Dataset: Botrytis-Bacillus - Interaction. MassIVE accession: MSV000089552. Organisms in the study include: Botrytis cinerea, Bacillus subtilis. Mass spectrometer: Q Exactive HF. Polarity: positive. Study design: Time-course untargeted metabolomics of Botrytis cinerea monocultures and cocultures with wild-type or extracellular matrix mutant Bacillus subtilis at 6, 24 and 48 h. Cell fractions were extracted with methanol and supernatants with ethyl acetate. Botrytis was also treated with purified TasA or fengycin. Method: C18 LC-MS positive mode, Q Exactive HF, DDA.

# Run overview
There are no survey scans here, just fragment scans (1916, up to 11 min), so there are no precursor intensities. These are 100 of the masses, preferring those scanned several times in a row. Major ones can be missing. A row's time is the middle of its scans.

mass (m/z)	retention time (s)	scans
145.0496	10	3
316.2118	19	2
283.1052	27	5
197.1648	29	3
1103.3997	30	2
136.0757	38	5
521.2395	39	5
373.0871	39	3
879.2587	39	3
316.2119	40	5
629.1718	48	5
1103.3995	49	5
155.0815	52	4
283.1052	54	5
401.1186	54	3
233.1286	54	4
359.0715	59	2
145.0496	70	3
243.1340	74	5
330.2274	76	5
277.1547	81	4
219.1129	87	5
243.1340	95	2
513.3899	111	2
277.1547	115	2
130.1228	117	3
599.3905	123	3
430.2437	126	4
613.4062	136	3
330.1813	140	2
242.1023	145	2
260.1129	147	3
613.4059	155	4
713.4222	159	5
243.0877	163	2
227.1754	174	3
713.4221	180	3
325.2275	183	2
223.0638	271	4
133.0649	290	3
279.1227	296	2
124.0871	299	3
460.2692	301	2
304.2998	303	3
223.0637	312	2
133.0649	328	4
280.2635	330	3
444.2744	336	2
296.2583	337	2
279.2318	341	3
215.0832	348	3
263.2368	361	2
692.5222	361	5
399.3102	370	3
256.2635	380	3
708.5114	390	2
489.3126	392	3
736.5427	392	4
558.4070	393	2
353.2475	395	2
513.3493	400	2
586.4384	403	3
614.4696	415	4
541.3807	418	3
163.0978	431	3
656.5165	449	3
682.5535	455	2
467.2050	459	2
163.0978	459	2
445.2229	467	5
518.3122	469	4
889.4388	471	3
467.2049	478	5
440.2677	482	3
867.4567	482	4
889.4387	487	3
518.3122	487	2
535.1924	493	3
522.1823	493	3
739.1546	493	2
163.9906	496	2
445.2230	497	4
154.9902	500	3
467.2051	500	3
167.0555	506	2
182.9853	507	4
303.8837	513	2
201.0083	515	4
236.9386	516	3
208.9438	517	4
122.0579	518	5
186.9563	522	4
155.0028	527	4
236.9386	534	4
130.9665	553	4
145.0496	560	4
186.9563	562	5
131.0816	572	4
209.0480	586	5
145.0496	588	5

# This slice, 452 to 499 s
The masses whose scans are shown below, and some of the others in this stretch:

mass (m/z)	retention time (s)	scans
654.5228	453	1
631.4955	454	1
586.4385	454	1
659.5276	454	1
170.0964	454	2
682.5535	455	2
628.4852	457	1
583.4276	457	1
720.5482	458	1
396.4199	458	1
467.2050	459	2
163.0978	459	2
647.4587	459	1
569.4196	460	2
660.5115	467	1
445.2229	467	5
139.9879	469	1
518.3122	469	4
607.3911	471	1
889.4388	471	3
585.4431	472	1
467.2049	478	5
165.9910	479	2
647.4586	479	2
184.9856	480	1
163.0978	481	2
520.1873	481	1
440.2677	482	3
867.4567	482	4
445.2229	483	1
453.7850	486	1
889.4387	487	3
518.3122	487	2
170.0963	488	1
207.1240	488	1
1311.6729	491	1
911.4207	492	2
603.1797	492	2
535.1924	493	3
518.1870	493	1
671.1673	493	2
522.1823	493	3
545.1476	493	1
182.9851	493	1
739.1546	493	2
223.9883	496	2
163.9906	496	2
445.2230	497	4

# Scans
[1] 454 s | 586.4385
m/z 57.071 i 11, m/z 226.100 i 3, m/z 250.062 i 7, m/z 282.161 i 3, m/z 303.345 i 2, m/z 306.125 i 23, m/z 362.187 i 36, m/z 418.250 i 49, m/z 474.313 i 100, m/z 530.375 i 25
Ion C36H61NO3P+, likely [M+H]+ of C36H60NO3P; structure open.
Fragment ions: m/z 57.071 C4H9+ | m/z 306.125 C16H21NO3P+ | m/z 474.313 C28H45NO3P+ (loss of C8H16) | m/z 530.375 C32H53NO3P+ (loss of C4H8)
Chance of each structure for C36H60NO3P [M+H]+: CCCCN(CCCC)P(=O)(Oc1ccc(C(C)(C)C)cc1C(C)(C)C)Oc1ccc(C(C)(C)C)cc1C(C)(C)C (in silico) (0.11) | CC(C)(C)c1cc(C(C)(C)C)c(OP(N)(=O)Oc2c(C(C)(C)C)cc(C(C)(C)C)cc2C(C)(C)C)c(C(C)(C)C)c1 (in silico) (0.03) | none of these (0.86)

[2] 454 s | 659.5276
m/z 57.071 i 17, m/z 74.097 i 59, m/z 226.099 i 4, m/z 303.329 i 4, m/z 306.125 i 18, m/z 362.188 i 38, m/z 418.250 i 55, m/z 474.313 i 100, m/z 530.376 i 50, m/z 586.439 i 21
By mass alone: 74.097 C4H12N+. Tentative formulas, best first: C40H72N2O3P+, score 0.18.

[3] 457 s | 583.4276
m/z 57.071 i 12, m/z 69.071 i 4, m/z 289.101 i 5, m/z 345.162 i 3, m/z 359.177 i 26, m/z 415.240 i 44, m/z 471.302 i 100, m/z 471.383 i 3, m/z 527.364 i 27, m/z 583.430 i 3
Ion C37H60O3P+, likely [M+H]+ of C37H59O3P; structure open. Class: Benzene and substituted derivatives.
Fragment ions: m/z 57.071 C4H9+ | m/z 69.071 C5H9+ | m/z 359.177 C21H28O3P+ | m/z 415.240 C25H36O3P+ (loss of C12H24) | m/z 471.302 C29H44O3P+ (loss of C8H16) | m/z 583.430 C37H60O3P+ (precursor)
Chance of each structure for C37H59O3P [M+H]+: CCCCC(CC)COP1Oc2c(cc(C(C)(C)C)cc2C(C)(C)C)Cc2cc(C(C)(C)C)cc(C(C)(C)C)c2O1 (0.18) | CCCCCCCCOP1Oc2c(cc(C(C)(C)C)cc2C(C)(C)C)Cc2cc(C(C)(C)C)cc(C(C)(C)C)c2O1 (0.11) | CCCCCCCCOc1c(C(C)(C)C)cc(C(C)(C)C)c2c1Cc1cc(C(C)(C)C)cc(C(C)(C)C)c1OPO2 (0.03) | none of these (0.68)

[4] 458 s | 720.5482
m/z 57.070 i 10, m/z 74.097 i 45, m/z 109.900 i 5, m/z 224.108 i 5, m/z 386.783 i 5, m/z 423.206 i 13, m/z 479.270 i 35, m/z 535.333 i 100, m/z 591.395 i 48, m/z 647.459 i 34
By mass alone: 74.097 C4H12N+, 57.070 C4H9+.

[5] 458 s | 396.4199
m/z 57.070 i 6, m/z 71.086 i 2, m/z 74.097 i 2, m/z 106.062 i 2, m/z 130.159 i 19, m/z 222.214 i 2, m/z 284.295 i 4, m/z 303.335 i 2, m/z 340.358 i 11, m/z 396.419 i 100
Ion C26H54NO+, likely [M+H]+ of C26H53NO; structure open. Class: Fatty Acyls.
Fragment ions: m/z 57.070 C4H9+ | m/z 71.086 C5H11+ | m/z 74.097 C4H12N+ | m/z 130.159 C8H20N+ | m/z 284.295 C18H38NO+ (loss of C8H16) | m/z 340.358 C22H46NO+ (loss of C4H8) | m/z 396.419 C26H54NO+ (precursor)
Chance of each structure for C26H53NO [M+H]+: N,N-dibutyloctadecanamide, CCCCCCCCCCCCCCCCCC(=O)N(CCCC)CCCC (0.35) | N,N-bis(2-methylpropyl)octadecanamide, CCCCCCCCCCCCCCCCCC(=O)N(CC(C)C)CC(C)C (0.07) | none of these (0.58)

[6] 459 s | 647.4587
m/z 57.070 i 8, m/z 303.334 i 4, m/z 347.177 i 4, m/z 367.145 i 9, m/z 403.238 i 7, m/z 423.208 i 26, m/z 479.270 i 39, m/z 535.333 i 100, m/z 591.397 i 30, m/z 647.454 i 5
Likely Irgafos 168, CC(C)(C)c1ccc(OP(Oc2ccc(C(C)(C)C)cc2C(C)(C)C)Oc2ccc(C(C)(C)C)cc2C(C)(C)C)c(C(C)(C)C)c1 (C42H63O3P, [M+H]+). Class: Benzene and substituted derivatives.
Fragment ions: m/z 57.070 C4H9+ | m/z 423.208 C26H32O3P+ | m/z 535.333 C34H48O3P+ (loss of C8H16) | m/z 591.397 C38H56O3P+ (loss of C4H8) | m/z 647.454 C42H64O3P+ (precursor)
Chance of each structure for C42H63O3P [M+H]+: Irgafos 168, CC(C)(C)c1ccc(OP(Oc2ccc(C(C)(C)C)cc2C(C)(C)C)Oc2ccc(C(C)(C)C)cc2C(C)(C)C)c(C(C)(C)C)c1 (0.80) | none of these (0.20)

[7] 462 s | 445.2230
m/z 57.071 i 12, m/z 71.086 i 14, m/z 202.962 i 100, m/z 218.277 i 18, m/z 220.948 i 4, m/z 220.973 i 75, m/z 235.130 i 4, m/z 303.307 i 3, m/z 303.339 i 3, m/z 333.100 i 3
Likely Docusate, CCCCC(CC)COC(=O)CC(C(=O)OCC(CC)CCCC)S(=O)(=O)O (C20H38O7S, [M+Na]+). Class: Fatty Acyls.
Fragment ions: m/z 57.071 C4H9+ | m/z 71.086 C5H11+ | m/z 202.962 C4H4NaO6S+ | m/z 220.973 C4H6NaO7S+
Chance of each structure for C20H38O7S [M+Na]+: Docusate, CCCCC(CC)COC(=O)CC(C(=O)OCC(CC)CCCC)S(=O)(=O)O (0.89) | none of these (0.11)

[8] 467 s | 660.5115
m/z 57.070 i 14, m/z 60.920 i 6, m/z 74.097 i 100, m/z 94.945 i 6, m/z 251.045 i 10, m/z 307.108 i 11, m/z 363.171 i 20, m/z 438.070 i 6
By mass alone: 74.097 C4H12N+, 57.070 C4H9+.

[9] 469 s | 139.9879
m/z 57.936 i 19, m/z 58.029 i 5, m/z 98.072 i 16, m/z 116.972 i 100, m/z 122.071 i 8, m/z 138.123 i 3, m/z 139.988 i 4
No annotation.

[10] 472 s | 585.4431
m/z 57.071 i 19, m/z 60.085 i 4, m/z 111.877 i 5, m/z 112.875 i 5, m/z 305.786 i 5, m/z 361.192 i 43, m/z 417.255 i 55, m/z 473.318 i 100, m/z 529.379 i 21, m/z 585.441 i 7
Tentative formulas, best first: C39H57N2O2+, score 0.11.

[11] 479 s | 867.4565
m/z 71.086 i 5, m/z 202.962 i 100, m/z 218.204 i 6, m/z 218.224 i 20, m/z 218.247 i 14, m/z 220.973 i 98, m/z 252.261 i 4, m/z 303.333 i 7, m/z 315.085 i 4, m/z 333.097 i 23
Tentative composition C40H76NaO14S2+.
Fragment ions: m/z 71.086 C5H11+

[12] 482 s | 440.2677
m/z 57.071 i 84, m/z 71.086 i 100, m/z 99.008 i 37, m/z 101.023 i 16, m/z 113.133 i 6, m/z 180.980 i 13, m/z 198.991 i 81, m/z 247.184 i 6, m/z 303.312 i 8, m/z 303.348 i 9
C20H38O7S, seen as [M+NH4]+. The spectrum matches Docusate, O(CC(CC)CCCC)C(=O)CC(C(=O)OCC(CC)CCCC)S(=O)(=O)O (MSI level 2).
Fragment ions: m/z 57.071 C4H9+ | m/z 71.086 C5H11+ | m/z 99.008 C4H3O3+ | m/z 101.023 C4H5O3+ | m/z 180.980 C4H5O6S+ | m/z 198.991 C4H7O7S+

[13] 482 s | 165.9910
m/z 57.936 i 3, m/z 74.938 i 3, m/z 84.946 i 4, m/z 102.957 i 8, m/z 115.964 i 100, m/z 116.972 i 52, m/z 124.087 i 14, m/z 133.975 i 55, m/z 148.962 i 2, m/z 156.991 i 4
Likely inorganic or metal-containing ion.

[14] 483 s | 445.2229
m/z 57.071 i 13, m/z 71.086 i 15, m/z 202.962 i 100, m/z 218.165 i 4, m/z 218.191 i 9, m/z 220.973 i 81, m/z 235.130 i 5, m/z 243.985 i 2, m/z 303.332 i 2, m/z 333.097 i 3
Comes out with scan 12, and together they fit one molecule, C20H38O7S, as [M+NH4]+ there and [M+Na]+ here. Likely Docusate, CCCCC(CC)COC(=O)CC(C(=O)OCC(CC)CCCC)S(=O)(=O)O (C20H38O7S, [M+Na]+). Class: Fatty Acyls.
Fragment ions: m/z 57.071 C4H9+ | m/z 71.086 C5H11+ | m/z 202.962 C4H4NaO6S+ | m/z 220.973 C4H6NaO7S+
Chance of each structure for C20H38O7S [M+Na]+: Docusate, CCCCC(CC)COC(=O)CC(C(=O)OCC(CC)CCCC)S(=O)(=O)O (0.90) | none of these (0.10)

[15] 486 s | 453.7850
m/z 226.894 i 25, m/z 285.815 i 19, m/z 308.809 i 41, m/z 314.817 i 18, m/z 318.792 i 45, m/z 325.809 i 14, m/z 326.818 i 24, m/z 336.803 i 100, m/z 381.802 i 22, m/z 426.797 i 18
Likely inorganic or metal-containing ion.

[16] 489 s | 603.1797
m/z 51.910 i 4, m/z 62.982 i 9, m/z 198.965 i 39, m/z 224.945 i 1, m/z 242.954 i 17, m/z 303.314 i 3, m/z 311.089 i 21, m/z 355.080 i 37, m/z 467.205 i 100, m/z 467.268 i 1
Tentative formulas, best first: C21H36N2O16P+, score 0.25.

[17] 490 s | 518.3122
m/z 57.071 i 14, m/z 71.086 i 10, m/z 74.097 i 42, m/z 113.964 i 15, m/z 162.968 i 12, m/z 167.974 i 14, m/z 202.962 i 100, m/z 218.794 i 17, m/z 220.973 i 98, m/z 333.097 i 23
By mass alone: 74.097 C4H12N+, 71.086 C5H11+.

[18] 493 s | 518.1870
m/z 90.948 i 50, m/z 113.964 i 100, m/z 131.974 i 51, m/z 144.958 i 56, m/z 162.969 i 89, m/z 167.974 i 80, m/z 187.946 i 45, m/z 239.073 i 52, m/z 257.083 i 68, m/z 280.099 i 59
Probably not a sample metabolite as such: iron adduct ion, FeC16H38N4O11+.

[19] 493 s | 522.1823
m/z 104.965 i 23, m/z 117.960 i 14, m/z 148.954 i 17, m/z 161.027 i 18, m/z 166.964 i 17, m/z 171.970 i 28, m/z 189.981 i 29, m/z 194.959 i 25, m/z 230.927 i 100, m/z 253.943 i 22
Tentative formulas, best first: C22H36NO9S2+, score 0.63. Under C22H36NO9S2+: assigned product ions: 253.943 C5H4NO7S2+, 230.927 C3H3O8S2+, 194.959 C4H3O7S+, 189.981 C5H4NO5S+, 166.964 C3H3O6S+, 161.027 C6H9O3S+, 148.954 C3HO5S+, 104.965 C2HO3S+.

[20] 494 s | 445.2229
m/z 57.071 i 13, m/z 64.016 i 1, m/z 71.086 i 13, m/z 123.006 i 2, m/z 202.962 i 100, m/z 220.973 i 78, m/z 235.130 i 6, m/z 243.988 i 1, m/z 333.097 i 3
Docusate, CCCCC(CC)COC(=O)CC(C(=O)OCC(CC)CCCC)S(=O)(=O)O; C20H38O7S, [M+Na]+. No standard was run. Class: Fatty Acyls.
Fragment ions: m/z 57.071 C4H9+ | m/z 71.086 C5H11+ | m/z 202.962 C4H4NaO6S+ | m/z 220.973 C4H6NaO7S+ | m/z 235.130 C12H20NaO3+
Chance of each structure for C20H38O7S [M+Na]+: Docusate, CCCCC(CC)COC(=O)CC(C(=O)OCC(CC)CCCC)S(=O)(=O)O (0.90) | none of these (0.10)

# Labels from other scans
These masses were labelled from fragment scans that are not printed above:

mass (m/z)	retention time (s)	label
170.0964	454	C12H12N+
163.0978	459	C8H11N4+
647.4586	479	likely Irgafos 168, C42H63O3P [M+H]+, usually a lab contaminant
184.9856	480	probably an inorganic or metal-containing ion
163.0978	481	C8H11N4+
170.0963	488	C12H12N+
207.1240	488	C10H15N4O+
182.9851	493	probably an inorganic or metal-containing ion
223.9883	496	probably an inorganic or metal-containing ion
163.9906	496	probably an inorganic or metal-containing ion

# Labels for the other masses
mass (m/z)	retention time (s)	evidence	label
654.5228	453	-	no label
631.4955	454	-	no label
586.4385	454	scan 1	probably C36H60NO3P [M+H]+
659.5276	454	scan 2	no label
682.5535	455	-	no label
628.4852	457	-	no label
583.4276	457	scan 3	probably C37H59O3P [M+H]+
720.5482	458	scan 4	no label
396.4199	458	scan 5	probably C26H53NO [M+H]+
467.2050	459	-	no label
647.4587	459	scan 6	likely Irgafos 168, C42H63O3P [M+H]+, usually a lab contaminant
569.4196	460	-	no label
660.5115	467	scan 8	no label
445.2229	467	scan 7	likely Docusate, C20H38O7S [M+Na]+, usually a lab contaminant
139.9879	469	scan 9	no label
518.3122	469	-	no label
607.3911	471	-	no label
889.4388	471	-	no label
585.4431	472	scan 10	no label
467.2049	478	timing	probably [M+2Na-H]+ of the molecule that gives 440.2677 (putatively Docusate), usually a lab contaminant
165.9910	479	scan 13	probably an inorganic or metal-containing ion
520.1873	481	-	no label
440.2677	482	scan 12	putatively Docusate, C20H38O7S [M+NH4]+, usually a lab contaminant
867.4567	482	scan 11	tentatively C40H76NaO14S2+
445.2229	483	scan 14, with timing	probably [M+Na]+ of the molecule that gives 440.2677 (putatively Docusate), usually a lab contaminant
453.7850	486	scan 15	probably an inorganic or metal-containing ion
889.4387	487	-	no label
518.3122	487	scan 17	no label
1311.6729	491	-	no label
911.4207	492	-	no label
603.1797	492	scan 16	no label
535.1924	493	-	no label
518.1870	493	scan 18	probably an iron adduct ion
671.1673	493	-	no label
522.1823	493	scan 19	no label
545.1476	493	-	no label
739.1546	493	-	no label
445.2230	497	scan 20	Docusate, C20H38O7S [M+Na]+, usually a lab contaminant

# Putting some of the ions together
- At 482 s, 3 masses probably come from one molecule, putatively Docusate (C20H38O7S), usually a lab contaminant: 440.2677 [M+NH4]+, 445.2229 [M+Na]+ and 467.2049 [M+2Na-H]+.